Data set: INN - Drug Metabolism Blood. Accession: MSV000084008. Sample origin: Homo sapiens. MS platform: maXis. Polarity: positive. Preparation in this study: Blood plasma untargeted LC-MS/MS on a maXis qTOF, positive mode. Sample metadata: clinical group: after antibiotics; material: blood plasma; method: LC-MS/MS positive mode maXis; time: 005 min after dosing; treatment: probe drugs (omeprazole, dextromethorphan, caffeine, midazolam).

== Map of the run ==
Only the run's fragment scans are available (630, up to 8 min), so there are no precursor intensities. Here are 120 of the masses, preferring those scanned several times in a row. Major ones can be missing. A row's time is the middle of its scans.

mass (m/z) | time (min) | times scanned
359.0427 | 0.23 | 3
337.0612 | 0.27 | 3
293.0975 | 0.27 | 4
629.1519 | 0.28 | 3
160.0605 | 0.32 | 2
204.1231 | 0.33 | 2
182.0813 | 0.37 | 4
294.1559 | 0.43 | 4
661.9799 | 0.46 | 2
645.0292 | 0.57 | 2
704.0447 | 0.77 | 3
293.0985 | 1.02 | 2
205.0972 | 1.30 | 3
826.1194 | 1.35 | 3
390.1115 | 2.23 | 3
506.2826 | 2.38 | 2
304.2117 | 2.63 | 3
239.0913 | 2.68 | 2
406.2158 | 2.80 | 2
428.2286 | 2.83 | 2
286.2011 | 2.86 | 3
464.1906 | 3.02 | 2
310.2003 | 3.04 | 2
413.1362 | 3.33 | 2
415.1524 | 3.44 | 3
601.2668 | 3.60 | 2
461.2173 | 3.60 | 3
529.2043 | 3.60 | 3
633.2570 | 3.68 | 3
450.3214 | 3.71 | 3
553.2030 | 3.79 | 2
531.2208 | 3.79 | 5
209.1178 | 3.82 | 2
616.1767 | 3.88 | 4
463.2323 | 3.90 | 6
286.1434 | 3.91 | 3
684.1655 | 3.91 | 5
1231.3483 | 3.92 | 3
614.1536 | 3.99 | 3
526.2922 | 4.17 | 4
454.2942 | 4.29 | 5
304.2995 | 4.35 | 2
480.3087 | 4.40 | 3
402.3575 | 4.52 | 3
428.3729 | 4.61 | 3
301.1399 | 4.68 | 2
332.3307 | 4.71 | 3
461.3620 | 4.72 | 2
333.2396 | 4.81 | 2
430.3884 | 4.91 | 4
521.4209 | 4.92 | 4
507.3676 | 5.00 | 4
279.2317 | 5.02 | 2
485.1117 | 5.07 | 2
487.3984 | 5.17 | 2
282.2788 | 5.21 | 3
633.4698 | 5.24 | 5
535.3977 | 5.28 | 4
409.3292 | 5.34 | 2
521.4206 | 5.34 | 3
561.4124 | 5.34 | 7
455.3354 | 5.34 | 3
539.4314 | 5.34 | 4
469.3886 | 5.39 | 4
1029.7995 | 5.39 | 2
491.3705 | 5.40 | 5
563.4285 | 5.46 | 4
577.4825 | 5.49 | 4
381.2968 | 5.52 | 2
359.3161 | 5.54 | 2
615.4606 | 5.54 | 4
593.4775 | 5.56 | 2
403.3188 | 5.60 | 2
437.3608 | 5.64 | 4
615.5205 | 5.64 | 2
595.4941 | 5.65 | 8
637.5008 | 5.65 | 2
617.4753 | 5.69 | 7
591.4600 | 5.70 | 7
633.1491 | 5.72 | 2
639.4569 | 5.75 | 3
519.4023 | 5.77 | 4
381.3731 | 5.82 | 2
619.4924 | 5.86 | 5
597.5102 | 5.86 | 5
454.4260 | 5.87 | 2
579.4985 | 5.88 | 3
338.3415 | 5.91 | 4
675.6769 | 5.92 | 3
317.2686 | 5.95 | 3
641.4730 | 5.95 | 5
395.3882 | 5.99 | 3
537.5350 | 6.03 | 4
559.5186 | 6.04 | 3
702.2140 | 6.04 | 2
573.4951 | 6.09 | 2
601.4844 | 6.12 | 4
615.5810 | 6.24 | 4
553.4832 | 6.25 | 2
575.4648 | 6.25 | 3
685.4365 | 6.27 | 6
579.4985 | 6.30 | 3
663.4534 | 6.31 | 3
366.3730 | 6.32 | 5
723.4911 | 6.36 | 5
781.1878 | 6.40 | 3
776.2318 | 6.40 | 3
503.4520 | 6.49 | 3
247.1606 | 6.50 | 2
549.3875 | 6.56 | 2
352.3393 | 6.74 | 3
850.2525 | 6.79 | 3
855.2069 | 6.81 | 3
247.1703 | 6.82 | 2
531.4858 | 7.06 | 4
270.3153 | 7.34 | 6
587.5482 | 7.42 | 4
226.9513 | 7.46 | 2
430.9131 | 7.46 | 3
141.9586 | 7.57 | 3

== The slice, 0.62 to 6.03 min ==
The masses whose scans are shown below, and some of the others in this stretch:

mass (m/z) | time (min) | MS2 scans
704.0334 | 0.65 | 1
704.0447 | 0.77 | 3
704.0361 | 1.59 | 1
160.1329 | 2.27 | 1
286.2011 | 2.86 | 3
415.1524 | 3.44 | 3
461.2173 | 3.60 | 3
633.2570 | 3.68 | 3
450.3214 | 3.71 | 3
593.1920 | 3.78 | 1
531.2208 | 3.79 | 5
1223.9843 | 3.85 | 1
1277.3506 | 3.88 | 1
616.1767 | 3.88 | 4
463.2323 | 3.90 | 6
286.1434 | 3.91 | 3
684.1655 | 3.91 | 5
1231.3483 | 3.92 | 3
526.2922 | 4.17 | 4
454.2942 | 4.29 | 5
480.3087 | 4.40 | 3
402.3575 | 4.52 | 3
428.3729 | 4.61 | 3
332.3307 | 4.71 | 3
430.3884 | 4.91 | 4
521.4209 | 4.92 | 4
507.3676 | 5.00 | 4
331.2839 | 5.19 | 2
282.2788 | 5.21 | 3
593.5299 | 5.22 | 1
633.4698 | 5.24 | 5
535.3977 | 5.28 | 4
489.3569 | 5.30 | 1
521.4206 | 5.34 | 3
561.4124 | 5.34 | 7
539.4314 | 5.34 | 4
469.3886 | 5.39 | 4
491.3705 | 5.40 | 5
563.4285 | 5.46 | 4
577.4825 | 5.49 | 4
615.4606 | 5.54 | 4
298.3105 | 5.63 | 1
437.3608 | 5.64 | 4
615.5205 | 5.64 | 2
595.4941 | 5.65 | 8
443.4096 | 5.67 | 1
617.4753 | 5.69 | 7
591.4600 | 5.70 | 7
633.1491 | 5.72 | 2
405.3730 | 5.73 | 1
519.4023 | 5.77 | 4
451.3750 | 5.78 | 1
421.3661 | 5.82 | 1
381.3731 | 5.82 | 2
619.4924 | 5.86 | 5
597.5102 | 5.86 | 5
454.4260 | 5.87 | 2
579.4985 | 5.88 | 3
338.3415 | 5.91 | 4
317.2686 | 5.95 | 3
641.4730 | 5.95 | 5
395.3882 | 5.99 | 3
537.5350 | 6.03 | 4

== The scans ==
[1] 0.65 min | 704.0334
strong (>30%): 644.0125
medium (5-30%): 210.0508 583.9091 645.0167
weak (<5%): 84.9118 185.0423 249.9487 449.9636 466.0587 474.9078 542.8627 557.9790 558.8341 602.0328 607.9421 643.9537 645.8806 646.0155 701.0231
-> Formula only (level 4): ion C19H22F3NO22P+; adduct uncertain.
Peak assignments:
644.0125 C17H18F3NO20P+ (C2H4O2 lost)

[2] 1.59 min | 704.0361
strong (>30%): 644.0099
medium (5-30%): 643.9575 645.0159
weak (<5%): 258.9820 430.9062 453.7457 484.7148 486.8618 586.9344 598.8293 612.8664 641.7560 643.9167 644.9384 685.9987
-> Formula only (level 4): ion C19H22F3NO22P+; adduct uncertain.
Peak assignments:
644.0099 C17H18F3NO20P+ (C2H4O2 lost)

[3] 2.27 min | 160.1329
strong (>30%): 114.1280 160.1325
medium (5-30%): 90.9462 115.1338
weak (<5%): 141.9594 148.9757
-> The ion is C8H18NO2+. (p = 1.00).
Peak assignments:
160.1325 C8H18NO2+ precursor
114.1280 C7H16N+ (CH2O2 lost)

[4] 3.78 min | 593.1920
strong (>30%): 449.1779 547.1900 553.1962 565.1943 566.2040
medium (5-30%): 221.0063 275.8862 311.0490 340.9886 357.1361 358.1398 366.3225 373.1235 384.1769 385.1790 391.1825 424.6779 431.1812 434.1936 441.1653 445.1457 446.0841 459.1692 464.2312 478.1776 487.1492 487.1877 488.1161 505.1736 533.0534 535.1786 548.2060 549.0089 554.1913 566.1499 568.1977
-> Mass differences fit CO to 565.1943, CH2O2 to 547.1900.

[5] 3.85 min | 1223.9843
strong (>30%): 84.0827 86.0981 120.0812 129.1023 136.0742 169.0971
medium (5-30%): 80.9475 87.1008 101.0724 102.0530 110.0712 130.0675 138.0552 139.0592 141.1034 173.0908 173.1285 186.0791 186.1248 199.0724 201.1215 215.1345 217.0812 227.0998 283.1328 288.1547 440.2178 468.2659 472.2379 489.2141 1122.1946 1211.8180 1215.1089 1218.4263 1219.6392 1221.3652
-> Fragments with one fitting formula: 101.0724 C4H9N2O+, 86.0981 C5H12N+, 84.0827 C5H10N+. Possible markers: 86.0981 (leucine or isoleucine immonium), 84.0827 (lysine or pipecolate immonium).

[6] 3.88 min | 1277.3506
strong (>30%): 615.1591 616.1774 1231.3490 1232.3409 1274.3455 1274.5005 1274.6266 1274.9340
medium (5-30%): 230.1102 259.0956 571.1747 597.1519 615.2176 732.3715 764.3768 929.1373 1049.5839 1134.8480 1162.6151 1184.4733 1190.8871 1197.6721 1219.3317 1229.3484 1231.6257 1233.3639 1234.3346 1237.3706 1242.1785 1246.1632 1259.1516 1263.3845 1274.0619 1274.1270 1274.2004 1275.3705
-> Mass differences fit HNCO to 1234.3346, CO2 to 1233.3639, CH2O2 to 1231.3490, CH4S to 1229.3484.

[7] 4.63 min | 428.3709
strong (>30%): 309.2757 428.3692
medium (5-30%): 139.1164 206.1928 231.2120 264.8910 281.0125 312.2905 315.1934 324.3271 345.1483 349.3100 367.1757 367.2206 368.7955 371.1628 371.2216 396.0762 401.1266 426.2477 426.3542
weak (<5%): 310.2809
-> Ion formula probably C25H50NO4+. A better scan would help confirm this. (p = 0.78).
Peak assignments:
428.3692 C25H50NO4+ precursor
349.3100 C23H41O2+
324.3271 C21H42NO+
312.2905 C19H38NO2+
309.2757 C20H37O2+
231.2120 C17H27+

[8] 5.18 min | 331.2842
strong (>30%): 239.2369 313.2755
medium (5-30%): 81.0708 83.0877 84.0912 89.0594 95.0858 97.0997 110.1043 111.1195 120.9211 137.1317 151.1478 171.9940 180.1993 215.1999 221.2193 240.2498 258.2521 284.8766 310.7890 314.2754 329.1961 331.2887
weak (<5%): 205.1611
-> Likely formula C19H38O4 ([M+H]+, ion C19H39O4+). (p = 0.94).
Peak assignments:
313.2755 C19H37O3+ (H2O lost)
239.2369 C16H31O+ (C3H8O3 lost)
215.1999 C13H27O2+
151.1478 C11H19+
137.1317 C10H17+
97.0997 C7H13+
95.0858 C7H11+
81.0708 C6H9+

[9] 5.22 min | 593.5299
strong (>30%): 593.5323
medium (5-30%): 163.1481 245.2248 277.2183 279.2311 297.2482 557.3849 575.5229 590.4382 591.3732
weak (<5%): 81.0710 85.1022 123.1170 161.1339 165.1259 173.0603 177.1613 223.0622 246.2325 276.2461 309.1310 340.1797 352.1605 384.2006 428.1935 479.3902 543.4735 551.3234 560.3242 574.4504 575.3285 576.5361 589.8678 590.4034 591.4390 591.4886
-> Mass differences fit H2O to 575.5229. Fragments with one fitting formula: 85.1022 C6H13+, 81.0710 C6H9+.

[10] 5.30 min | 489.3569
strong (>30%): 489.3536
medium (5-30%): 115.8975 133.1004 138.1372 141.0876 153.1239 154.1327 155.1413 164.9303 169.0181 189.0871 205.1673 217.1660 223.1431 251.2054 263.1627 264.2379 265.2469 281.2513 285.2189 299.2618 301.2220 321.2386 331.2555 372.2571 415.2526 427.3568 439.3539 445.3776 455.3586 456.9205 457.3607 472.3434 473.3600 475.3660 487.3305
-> Ion formula probably C28H50NaO5+. This ion alone may not settle the call.

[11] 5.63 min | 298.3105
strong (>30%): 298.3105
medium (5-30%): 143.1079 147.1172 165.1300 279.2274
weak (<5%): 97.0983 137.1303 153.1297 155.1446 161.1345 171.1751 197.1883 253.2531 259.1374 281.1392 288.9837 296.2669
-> Ion formula probably C19H40NO+.

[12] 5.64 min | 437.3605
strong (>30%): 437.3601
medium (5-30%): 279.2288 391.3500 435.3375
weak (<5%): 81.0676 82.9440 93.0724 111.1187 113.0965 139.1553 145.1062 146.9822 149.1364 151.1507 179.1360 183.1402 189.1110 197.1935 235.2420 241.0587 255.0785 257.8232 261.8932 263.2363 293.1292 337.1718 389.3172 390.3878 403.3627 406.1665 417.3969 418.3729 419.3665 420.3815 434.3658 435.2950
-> Ion formula probably C27H49O4+. A better scan would help confirm this.

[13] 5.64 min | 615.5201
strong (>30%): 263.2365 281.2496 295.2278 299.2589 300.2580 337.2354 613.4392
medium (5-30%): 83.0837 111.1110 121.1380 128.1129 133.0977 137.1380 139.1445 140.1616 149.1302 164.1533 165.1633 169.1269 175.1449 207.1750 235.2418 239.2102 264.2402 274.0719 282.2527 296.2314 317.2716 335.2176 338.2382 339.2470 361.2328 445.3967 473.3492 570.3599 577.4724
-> Ion formula probably C36H71O7+. (p = 0.55).
Peak assignments:
473.3492 C26H49O7+
337.2354 C20H33O4+
317.2716 C18H37O4+
299.2589 C18H35O3+
295.2278 C18H31O3+
281.2496 C18H33O2+
263.2365 C18H31O+
235.2418 C17H31+
207.1750 C14H23O+
165.1633 C12H21+
83.0837 C6H11+
Structure candidates for C36H70O7 [M+H]+, most likely first:
CCCCCCCCC(O)C(O)CCCCCCCC(=O)OC(CCCCCCCC(=O)O)C(O)CCCCCCCC: 0.15
none of these: 0.85

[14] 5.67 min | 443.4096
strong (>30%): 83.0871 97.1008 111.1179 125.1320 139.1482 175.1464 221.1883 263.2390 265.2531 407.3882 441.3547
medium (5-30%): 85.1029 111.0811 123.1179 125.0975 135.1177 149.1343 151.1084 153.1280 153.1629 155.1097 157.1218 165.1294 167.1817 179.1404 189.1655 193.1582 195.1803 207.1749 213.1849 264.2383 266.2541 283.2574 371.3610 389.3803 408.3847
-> Ion formula probably C27H55O4+. A better scan would help confirm this. (p = 0.78).
Peak assignments:
407.3882 C27H51O2+ (2 H2O lost)
389.3803 C27H49O+ (3 H2O lost)
221.1883 C15H25O+
213.1849 C13H25O2+
207.1749 C14H23O+
193.1582 C13H21O+
189.1655 C14H21+
175.1464 C13H19+
157.1218 C9H17O2+
153.1629 C11H21+
153.1280 C10H17O+
149.1343 C11H17+
139.1482 C10H19+
135.1177 C10H15+
125.1320 C9H17+
125.0975 C8H13O+
123.1179 C9H15+
111.1179 C8H15+
111.0811 C7H11O+
97.1008 C7H13+
85.1029 C6H13+
83.0871 C6H11+

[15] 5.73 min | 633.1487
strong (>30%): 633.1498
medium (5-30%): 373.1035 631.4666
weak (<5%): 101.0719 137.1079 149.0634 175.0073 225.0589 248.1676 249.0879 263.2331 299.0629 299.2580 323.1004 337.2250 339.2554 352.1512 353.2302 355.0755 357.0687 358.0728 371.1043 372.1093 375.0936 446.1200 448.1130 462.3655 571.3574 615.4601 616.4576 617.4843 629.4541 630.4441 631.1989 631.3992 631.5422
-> Ion formula probably C27H30NaO16+. This ion alone may not settle the call.

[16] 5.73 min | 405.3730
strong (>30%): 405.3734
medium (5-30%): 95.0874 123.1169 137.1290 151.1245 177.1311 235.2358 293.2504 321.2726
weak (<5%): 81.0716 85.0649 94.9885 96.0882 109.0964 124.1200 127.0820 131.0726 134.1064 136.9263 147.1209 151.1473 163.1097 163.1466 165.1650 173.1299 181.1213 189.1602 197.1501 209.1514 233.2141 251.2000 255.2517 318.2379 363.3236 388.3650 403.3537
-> Mass differences fit C3H6 to 363.3236. Fragments with one fitting formula: 165.1650 C12H21+, 151.1245 C9H15N2+, 95.0874 C7H11+, 81.0716 C6H9+.

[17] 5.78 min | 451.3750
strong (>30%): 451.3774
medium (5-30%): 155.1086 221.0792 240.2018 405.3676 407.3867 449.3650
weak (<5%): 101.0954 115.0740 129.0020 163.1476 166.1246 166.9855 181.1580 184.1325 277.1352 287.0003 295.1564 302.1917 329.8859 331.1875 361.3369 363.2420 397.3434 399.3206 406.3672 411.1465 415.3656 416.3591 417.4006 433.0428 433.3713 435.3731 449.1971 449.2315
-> Ion formula probably C28H51O4+. A better scan would help confirm this.

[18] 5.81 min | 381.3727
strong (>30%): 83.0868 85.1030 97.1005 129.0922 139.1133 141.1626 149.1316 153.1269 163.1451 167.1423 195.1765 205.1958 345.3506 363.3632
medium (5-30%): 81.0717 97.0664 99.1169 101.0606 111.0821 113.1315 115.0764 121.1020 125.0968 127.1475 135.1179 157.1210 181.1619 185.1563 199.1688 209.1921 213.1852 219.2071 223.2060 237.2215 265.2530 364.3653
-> Ion formula probably C25H49O2+. (p = 0.57).
Peak assignments:
363.3632 C25H47O+ (H2O lost)
345.3506 C25H45+ (2 H2O lost)
265.2530 C18H33O+
237.2215 C16H29O+
223.2060 C15H27O+
213.1852 C13H25O2+
209.1921 C14H25O+
205.1958 C15H25+
199.1688 C12H23O2+
195.1765 C13H23O+
167.1423 C11H19O+
157.1210 C9H17O2+
153.1269 C10H17O+
149.1316 C11H17+
141.1626 C10H21+
139.1133 C9H15O+
135.1179 C10H15+
129.0922 C7H13O2+
127.1475 C9H19+
125.0968 C8H13O+
121.1020 C9H13+
115.0764 C6H11O2+
113.1315 C8H17+
111.0821 C7H11O+
101.0606 C5H9O2+
99.1169 C7H15+
97.1005 C7H13+
97.0664 C6H9O+
85.1030 C6H13+
83.0868 C6H11+
81.0717 C6H9+

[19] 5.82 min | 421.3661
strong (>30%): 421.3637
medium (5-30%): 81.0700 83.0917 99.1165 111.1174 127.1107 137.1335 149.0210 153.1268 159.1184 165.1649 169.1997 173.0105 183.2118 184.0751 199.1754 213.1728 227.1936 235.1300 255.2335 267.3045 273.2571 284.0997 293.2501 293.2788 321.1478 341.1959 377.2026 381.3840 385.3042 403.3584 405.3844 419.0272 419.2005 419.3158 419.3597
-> Mass differences fit H2O to 403.3584. Fragments with one fitting formula: 165.1649 C12H21+, 137.1335 C10H17+, 111.1174 C8H15+, 99.1165 C7H15+.

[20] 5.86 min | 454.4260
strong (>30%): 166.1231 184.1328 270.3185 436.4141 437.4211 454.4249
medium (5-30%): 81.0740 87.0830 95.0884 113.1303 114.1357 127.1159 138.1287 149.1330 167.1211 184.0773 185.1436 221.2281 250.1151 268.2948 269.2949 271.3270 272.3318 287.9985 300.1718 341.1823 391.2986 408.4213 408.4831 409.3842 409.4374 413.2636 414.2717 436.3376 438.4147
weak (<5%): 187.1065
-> [M+H]+ of C28H55NO3; a weak lead is 10-(octadecylamino)-10-oxodecanoic acid, CCCCCCCCCCCCCCCCCCNC(=O)CCCCCCCCC(=O)O or something close to it. (p = 0.62).
Peak assignments:
454.4249 C28H56NO3+ precursor
436.4141 C28H54NO2+ (H2O lost)
408.4213 C27H54NO+ (CH2O2 lost)
270.3185 C18H40N+
221.2281 C16H29+
184.1328 C10H18NO2+
166.1231 C10H16NO+
149.1330 C11H17+
138.1287 C9H16N+

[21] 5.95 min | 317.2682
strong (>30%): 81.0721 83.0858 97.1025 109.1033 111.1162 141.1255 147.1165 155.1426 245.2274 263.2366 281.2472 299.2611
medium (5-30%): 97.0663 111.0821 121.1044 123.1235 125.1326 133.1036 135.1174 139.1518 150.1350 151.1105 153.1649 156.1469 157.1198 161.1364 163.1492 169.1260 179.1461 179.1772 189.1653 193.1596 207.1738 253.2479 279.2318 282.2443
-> The ion is C18H37O4+. (p = 0.98).
Peak assignments:
299.2611 C18H35O3+ (H2O lost)
281.2472 C18H33O2+ (2 H2O lost)
263.2366 C18H31O+ (3 H2O lost)
245.2274 C18H29+
163.1492 C12H19+
155.1426 C10H19O+
153.1649 C11H21+
151.1105 C10H15O+
147.1165 C11H15+
141.1255 C9H17O+
135.1174 C10H15+
125.1326 C9H17+
111.1162 C8H15+
111.0821 C7H11O+
97.1025 C7H13+
97.0663 C6H9O+
83.0858 C6H11+

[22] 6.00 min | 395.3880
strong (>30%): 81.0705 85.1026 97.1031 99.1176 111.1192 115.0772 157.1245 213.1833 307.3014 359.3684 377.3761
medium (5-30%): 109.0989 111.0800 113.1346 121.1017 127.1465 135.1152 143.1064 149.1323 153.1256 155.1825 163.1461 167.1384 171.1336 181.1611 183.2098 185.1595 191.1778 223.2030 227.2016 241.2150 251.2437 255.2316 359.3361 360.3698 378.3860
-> Ion formula probably C26H51O2+. (p = 0.86).
Peak assignments:
377.3761 C26H49O+ (H2O lost)
359.3684 C26H47+ (2 H2O lost)
307.3014 C21H39O+ (C5H12O lost)
255.2316 C16H31O2+
241.2150 C15H29O2+
227.2016 C14H27O2+
223.2030 C15H27O+
213.1833 C13H25O2+
191.1778 C14H23+
183.2098 C13H27+
153.1256 C10H17O+
149.1323 C11H17+
143.1064 C8H15O2+
135.1152 C10H15+
127.1465 C9H19+
121.1017 C9H13+
115.0772 C6H11O2+
111.0800 C7H11O+
99.1176 C7H15+
97.1031 C7H13+
85.1026 C6H13+
81.0705 C6H9+

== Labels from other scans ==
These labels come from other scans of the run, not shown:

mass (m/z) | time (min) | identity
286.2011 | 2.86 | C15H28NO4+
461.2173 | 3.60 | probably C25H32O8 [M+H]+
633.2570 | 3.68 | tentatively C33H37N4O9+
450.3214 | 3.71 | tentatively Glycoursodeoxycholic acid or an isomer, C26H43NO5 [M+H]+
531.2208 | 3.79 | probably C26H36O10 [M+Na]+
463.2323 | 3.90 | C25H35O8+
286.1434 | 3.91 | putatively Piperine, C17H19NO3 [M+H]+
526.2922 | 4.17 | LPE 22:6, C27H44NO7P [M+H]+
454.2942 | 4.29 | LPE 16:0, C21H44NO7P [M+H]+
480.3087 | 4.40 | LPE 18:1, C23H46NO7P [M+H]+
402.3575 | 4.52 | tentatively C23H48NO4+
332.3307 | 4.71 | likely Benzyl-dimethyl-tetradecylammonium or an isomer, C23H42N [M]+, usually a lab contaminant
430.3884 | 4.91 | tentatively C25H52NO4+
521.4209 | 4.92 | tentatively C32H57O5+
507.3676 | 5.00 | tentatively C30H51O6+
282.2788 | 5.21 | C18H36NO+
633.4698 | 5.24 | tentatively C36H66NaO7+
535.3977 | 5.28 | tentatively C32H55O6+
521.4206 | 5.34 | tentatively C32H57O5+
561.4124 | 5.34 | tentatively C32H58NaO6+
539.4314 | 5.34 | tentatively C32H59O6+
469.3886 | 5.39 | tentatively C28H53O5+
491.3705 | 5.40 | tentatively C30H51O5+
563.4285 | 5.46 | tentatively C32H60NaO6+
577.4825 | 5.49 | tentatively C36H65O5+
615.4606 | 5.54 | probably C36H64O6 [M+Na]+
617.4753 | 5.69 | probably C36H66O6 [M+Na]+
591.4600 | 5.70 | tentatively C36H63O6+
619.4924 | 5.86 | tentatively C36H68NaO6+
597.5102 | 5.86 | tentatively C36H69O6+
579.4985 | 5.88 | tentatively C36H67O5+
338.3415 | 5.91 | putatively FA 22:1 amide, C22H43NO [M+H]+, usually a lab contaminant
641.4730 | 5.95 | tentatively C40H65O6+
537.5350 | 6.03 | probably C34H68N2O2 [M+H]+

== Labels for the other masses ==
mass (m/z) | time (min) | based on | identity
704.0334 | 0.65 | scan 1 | C19H22F3NO22P+
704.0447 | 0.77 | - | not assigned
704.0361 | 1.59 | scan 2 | C19H22F3NO22P+
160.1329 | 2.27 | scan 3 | C8H18NO2+
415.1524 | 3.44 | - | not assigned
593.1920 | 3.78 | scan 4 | not assigned
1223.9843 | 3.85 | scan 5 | not assigned
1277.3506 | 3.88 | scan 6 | not assigned
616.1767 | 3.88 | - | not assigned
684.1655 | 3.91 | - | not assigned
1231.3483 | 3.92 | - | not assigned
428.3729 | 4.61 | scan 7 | tentatively C25H50NO4+
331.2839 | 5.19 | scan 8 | probably C19H38O4 [M+H]+
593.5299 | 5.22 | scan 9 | not assigned
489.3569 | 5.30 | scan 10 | tentatively C28H50NaO5+
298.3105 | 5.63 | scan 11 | tentatively C19H40NO+
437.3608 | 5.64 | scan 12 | tentatively C27H49O4+
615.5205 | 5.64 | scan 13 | tentatively C36H71O7+
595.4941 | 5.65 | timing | probably [M+H]+ of the molecule that gives 617.4753 (C36H66O6)
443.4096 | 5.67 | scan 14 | tentatively C27H55O4+
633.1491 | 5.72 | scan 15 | tentatively C27H30NaO16+
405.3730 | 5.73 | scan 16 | not assigned
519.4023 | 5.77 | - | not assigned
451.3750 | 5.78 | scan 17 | tentatively C28H51O4+
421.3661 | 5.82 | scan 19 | not assigned
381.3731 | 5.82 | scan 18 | tentatively C25H49O2+
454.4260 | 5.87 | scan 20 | tentatively 10-(octadecylamino)-10-oxodecanoic acid or an isomer, C28H55NO3 [M+H]+, usually a lab contaminant
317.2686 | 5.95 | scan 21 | C18H37O4+
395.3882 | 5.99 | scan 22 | tentatively C26H51O2+

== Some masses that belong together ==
- At 5.69 min, 2 masses probably come from one molecule, C36H66O6: 617.4753 [M+Na]+ and 595.4941 [M+H]+.